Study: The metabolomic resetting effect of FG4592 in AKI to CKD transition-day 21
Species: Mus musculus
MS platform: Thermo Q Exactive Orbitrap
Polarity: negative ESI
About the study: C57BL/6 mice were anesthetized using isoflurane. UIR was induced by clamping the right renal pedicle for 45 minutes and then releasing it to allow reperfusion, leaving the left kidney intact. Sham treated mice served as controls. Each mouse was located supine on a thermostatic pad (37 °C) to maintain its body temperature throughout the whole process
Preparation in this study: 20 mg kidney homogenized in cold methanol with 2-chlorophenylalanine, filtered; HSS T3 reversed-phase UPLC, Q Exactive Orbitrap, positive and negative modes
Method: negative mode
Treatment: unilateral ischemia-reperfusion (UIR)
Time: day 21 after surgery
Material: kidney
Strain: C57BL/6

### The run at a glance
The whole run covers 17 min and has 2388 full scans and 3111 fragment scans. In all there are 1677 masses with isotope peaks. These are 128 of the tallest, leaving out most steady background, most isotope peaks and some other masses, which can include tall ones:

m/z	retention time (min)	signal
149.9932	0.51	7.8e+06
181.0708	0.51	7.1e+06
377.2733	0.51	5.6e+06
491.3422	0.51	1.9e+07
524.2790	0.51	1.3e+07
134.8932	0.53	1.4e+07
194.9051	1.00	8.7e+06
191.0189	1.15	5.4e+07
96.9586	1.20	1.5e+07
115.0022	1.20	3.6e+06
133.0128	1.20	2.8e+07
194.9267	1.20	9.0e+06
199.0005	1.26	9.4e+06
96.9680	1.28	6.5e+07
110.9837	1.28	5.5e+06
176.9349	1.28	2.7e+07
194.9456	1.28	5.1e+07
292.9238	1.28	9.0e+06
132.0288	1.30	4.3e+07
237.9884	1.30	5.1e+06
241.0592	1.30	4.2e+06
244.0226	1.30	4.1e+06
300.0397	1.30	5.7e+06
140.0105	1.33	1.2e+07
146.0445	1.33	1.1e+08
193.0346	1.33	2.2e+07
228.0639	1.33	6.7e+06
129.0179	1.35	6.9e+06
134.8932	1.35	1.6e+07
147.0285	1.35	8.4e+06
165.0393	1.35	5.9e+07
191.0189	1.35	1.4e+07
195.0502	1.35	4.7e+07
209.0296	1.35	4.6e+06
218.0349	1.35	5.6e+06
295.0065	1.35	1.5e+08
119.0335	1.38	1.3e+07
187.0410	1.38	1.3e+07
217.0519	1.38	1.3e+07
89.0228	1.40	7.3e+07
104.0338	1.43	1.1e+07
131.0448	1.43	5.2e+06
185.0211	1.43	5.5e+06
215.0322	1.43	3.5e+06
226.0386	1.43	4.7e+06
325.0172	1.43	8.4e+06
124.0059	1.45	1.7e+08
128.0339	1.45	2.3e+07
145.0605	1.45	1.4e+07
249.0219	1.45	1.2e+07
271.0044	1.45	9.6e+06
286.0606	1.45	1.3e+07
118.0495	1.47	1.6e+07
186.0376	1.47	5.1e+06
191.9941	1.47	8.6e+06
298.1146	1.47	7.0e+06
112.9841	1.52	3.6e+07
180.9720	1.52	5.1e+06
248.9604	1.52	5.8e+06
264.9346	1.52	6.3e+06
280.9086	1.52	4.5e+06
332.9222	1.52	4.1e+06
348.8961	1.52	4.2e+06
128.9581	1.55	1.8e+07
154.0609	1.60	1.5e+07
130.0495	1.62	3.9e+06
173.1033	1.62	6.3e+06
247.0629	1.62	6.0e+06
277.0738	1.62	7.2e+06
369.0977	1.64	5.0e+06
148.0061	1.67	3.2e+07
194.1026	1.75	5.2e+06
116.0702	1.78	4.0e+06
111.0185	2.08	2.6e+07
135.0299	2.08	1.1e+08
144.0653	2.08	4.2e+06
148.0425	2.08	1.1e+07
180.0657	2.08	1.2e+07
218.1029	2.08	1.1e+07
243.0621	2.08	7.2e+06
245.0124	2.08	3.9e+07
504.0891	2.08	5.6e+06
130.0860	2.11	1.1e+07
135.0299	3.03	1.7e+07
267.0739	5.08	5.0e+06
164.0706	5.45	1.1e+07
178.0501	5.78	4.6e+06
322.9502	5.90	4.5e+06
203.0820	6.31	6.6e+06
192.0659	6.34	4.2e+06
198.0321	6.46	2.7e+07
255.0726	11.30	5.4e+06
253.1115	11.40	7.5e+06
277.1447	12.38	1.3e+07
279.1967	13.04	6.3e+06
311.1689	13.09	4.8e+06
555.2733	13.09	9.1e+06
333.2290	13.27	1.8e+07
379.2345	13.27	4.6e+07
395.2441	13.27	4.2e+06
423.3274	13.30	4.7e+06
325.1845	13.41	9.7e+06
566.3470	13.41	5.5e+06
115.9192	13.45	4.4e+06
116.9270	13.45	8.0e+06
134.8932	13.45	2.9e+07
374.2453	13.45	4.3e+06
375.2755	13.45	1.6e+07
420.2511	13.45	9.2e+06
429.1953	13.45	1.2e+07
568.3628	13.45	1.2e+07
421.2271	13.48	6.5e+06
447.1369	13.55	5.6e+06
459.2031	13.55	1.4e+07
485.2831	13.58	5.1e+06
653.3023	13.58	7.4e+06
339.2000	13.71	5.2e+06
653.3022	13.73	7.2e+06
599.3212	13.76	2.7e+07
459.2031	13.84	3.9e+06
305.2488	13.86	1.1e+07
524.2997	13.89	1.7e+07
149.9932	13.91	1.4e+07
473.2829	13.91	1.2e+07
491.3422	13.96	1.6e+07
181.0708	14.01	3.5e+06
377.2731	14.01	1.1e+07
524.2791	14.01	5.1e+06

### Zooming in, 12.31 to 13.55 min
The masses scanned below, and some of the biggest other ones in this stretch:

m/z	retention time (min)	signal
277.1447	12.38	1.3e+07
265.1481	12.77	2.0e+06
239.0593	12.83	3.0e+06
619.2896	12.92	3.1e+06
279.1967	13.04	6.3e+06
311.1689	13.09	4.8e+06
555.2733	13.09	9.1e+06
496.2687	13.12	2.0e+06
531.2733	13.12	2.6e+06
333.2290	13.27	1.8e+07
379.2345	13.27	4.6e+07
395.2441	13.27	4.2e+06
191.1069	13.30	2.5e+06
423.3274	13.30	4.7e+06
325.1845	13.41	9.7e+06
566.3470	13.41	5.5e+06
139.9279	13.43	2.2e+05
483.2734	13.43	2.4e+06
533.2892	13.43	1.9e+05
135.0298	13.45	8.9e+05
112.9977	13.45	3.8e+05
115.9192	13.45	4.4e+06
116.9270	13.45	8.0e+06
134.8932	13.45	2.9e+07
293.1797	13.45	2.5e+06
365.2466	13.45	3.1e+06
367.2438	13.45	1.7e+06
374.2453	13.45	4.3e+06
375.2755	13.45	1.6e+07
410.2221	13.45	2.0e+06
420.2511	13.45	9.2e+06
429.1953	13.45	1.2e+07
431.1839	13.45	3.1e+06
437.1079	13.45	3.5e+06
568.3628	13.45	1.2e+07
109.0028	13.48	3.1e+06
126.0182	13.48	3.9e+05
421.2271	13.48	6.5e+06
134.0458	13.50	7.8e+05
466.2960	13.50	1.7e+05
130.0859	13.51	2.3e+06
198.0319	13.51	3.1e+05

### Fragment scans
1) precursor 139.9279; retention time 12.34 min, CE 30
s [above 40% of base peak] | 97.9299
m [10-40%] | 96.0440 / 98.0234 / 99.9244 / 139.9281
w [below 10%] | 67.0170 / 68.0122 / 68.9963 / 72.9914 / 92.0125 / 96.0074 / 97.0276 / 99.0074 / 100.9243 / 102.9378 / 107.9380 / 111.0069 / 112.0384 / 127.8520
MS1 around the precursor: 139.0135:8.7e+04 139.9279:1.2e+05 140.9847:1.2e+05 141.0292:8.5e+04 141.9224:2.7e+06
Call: No annotation.

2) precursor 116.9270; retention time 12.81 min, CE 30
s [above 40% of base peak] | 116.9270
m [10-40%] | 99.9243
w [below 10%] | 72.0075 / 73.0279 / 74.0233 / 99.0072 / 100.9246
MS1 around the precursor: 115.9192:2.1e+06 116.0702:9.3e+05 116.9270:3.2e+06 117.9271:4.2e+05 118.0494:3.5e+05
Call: No annotation.

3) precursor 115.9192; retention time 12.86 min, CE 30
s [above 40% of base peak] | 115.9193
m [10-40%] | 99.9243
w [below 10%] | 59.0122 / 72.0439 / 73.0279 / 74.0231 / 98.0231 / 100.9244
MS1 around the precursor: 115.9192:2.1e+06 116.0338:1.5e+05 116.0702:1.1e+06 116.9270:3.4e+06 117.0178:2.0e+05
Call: Likely inorganic or metal-containing ion. Confidence 0.80.

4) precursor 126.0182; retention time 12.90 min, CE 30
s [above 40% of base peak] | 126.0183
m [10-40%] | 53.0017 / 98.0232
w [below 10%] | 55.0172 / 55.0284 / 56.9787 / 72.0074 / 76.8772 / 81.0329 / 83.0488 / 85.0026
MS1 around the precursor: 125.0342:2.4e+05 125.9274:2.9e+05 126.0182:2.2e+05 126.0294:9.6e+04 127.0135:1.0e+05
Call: C5H4NO3-; most likely C5H5NO3 as [M-H]-. No structure assigned. Confidence 0.78. The spectrum may be mixed.
Fragment ions: 53.0017 C3HO- (C2H3NO2 lost); 55.0172 C3H3O- (C2HNO2 lost); 72.0074 C2H2NO2- (C3H2O lost); 98.0232 C4H4NO2- (CO lost); 126.0183 C5H4NO3- precursor

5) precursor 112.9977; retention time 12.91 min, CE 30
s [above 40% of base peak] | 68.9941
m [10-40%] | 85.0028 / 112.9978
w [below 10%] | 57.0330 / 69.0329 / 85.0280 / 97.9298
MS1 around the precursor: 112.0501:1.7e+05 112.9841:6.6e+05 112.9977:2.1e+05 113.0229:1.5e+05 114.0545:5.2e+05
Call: C3HN2O3-; most likely C3H2N2O3 as [M-H]-. No structure assigned. Some main peaks are unassigned, so the spectrum may be mixed. The spectrum may be mixed.

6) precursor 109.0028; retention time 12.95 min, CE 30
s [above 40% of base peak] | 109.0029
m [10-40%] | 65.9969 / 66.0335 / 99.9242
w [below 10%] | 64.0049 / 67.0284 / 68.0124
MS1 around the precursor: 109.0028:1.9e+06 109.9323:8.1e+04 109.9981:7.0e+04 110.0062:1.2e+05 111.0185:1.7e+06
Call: Neutral losses: HNCO to 65.9969.

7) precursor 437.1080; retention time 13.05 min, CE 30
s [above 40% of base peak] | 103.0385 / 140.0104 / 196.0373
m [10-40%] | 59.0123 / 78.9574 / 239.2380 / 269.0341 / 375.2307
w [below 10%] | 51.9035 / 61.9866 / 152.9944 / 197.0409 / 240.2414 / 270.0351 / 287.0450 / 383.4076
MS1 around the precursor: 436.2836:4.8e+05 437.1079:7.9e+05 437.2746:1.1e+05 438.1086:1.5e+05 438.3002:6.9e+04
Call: Fragments with one fitting formula: 103.0385 C4H7O3-, 59.0123 C2H3O2-.

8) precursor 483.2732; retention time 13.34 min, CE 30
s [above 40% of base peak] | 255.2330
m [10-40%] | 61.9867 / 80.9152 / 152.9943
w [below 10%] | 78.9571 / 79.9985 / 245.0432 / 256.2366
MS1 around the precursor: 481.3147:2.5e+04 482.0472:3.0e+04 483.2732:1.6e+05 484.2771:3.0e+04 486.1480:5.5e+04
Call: LPG 16:0, C22H45O9P, [M-H]-; lysophosphatidylglycerol by its class-specific fragments.
Fragment ions: 152.9943 C3H6O5P-

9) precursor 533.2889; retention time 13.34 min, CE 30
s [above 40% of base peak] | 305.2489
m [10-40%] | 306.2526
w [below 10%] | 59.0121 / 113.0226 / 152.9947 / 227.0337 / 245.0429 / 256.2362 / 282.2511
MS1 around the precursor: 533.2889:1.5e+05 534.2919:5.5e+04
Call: [M-H]- of LPG 20:3, C26H47O9P (rule-based lipid annotation).
Fragment ions: 152.9947 C3H6O5P-

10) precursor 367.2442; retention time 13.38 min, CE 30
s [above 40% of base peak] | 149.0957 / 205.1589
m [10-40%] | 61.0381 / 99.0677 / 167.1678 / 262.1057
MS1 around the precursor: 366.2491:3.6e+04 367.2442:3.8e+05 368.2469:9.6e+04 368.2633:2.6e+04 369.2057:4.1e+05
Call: Not annotated.

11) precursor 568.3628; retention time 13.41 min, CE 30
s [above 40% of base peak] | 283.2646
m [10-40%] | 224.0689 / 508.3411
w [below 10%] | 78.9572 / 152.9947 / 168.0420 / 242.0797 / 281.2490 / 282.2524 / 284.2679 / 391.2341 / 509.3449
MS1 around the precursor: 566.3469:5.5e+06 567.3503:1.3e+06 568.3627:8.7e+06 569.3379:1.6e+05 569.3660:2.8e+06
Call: lysophosphatidylcholine; LPC 18:0; C26H54NO7P; [M+HCOO]-. Branching and the place of the chain on the backbone are not determined.

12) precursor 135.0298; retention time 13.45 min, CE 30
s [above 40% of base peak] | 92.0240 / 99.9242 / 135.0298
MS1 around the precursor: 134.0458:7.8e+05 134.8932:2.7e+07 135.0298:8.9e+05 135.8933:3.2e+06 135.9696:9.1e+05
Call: Ion formula C5H3N4O-; adduct and structure open. Confidence 0.92.
Fragment ions: 92.0240 C4H2N3- (HNCO lost); 135.0298 C5H3N4O- precursor

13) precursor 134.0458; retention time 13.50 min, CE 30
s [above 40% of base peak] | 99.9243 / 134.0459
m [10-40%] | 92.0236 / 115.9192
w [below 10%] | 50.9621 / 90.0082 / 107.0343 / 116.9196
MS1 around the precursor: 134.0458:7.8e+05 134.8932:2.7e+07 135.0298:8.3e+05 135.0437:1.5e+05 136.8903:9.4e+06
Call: Ion formula C5H4N5-; adduct and structure open.

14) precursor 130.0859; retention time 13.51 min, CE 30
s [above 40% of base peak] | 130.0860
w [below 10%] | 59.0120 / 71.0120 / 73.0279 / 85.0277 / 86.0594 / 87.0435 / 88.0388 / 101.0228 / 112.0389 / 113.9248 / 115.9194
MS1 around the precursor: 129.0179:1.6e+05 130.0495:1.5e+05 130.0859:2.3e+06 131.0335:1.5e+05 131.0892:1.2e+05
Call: C6H12NO2-; most likely C6H13NO2 as [M-H]-. No structure assigned. Confidence 0.81.
Fragment ions: 59.0120 C2H3O2- (C4H9N lost); 71.0120 C3H3O2- (C3H9N lost); 73.0279 C3H5O2- (C3H7N lost); 85.0277 C4H5O2- (C2H7N lost); 86.0594 C4H8NO- (C2H4O lost); 87.0435 C4H7O2- (C2H5N lost); 88.0388 C3H6NO2- (C3H6 lost); 130.0860 C6H12NO2- precursor

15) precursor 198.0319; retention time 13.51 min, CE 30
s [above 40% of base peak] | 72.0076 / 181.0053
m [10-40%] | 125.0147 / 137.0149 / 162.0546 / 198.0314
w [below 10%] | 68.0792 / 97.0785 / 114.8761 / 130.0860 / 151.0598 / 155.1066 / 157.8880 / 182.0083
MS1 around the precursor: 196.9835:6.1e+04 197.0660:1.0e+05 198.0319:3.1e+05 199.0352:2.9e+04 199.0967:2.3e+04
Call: C9H9ClNO2-; most likely C9H10ClNO2 as [M-H]-. No structure assigned. Confidence 0.99. Likely class: Carboxylic acids and derivatives.
Fragment ions: 72.0076 C2H2NO2-; 125.0147 C7H6Cl- (C2H3NO2 lost); 137.0149 C8H6Cl- (CH3NO2 lost); 162.0546 C9H8NO2- (HCl lost); 181.0053 C9H6ClO2- (NH3 lost); 198.0314 C9H9ClNO2- precursor
Chance of each structure for C9H10ClNO2 [M-H]-: 2-Chloro-phenylalanine, NC(Cc1ccccc1Cl)C(=O)O, p=36%; Fenclonine, NC(Cc1ccc(Cl)cc1)C(=O)O, p=28%; 3-chloro-phenylalanine, NC(Cc1cccc(Cl)c1)C(=O)O, p=5%; none of these, p=31%

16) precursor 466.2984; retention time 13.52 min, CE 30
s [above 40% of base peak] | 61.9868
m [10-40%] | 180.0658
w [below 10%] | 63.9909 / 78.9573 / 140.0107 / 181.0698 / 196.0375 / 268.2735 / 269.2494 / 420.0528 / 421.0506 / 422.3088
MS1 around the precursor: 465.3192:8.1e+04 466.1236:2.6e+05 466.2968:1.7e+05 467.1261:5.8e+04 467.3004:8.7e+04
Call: Candidate ion formulas, none certain: C22H44NO9- 0.34. The spectrum may be mixed.

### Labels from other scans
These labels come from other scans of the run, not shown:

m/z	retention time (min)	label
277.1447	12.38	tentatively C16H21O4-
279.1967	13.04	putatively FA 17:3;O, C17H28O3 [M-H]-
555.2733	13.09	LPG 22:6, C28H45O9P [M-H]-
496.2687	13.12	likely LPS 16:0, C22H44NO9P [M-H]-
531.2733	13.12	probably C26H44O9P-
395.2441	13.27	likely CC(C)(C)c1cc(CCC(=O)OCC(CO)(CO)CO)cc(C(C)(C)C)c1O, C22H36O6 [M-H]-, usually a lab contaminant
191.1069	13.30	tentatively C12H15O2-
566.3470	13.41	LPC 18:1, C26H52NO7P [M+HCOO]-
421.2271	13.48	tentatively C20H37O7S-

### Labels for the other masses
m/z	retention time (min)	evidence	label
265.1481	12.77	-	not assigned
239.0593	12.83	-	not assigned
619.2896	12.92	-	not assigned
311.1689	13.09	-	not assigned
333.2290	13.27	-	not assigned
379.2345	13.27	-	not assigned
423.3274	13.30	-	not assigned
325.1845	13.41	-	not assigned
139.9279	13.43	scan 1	not assigned
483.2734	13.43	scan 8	LPG 16:0, C22H45O9P [M-H]-
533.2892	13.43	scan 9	LPG 20:3, C26H47O9P [M-H]-
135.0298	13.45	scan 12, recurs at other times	C5H3N4O- (perhaps background, or a peak's tail)
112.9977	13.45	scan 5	probably C3H2N2O3 [M-H]- (the spectrum may be mixed)
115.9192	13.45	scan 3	probably an inorganic or metal-containing ion
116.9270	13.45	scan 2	not assigned
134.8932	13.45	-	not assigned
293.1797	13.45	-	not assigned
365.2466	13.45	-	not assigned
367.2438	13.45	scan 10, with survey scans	probably an isotope peak of 365.2466
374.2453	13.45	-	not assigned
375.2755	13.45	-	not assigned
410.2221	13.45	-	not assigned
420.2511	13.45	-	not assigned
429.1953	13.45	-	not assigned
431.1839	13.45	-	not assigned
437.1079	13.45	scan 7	not assigned
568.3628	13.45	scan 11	LPC 18:0, C26H54NO7P [M+HCOO]-
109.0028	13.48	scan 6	not assigned
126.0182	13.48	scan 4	probably C5H5NO3 [M-H]- (the spectrum may be mixed)
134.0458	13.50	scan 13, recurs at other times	probably C5H4N5- (perhaps background, or a peak's tail)
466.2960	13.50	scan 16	not assigned
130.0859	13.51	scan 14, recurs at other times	probably C6H13NO2 [M-H]- (perhaps background, or a peak's tail)
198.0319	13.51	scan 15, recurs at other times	probably C9H10ClNO2 [M-H]- (perhaps background, or a peak's tail)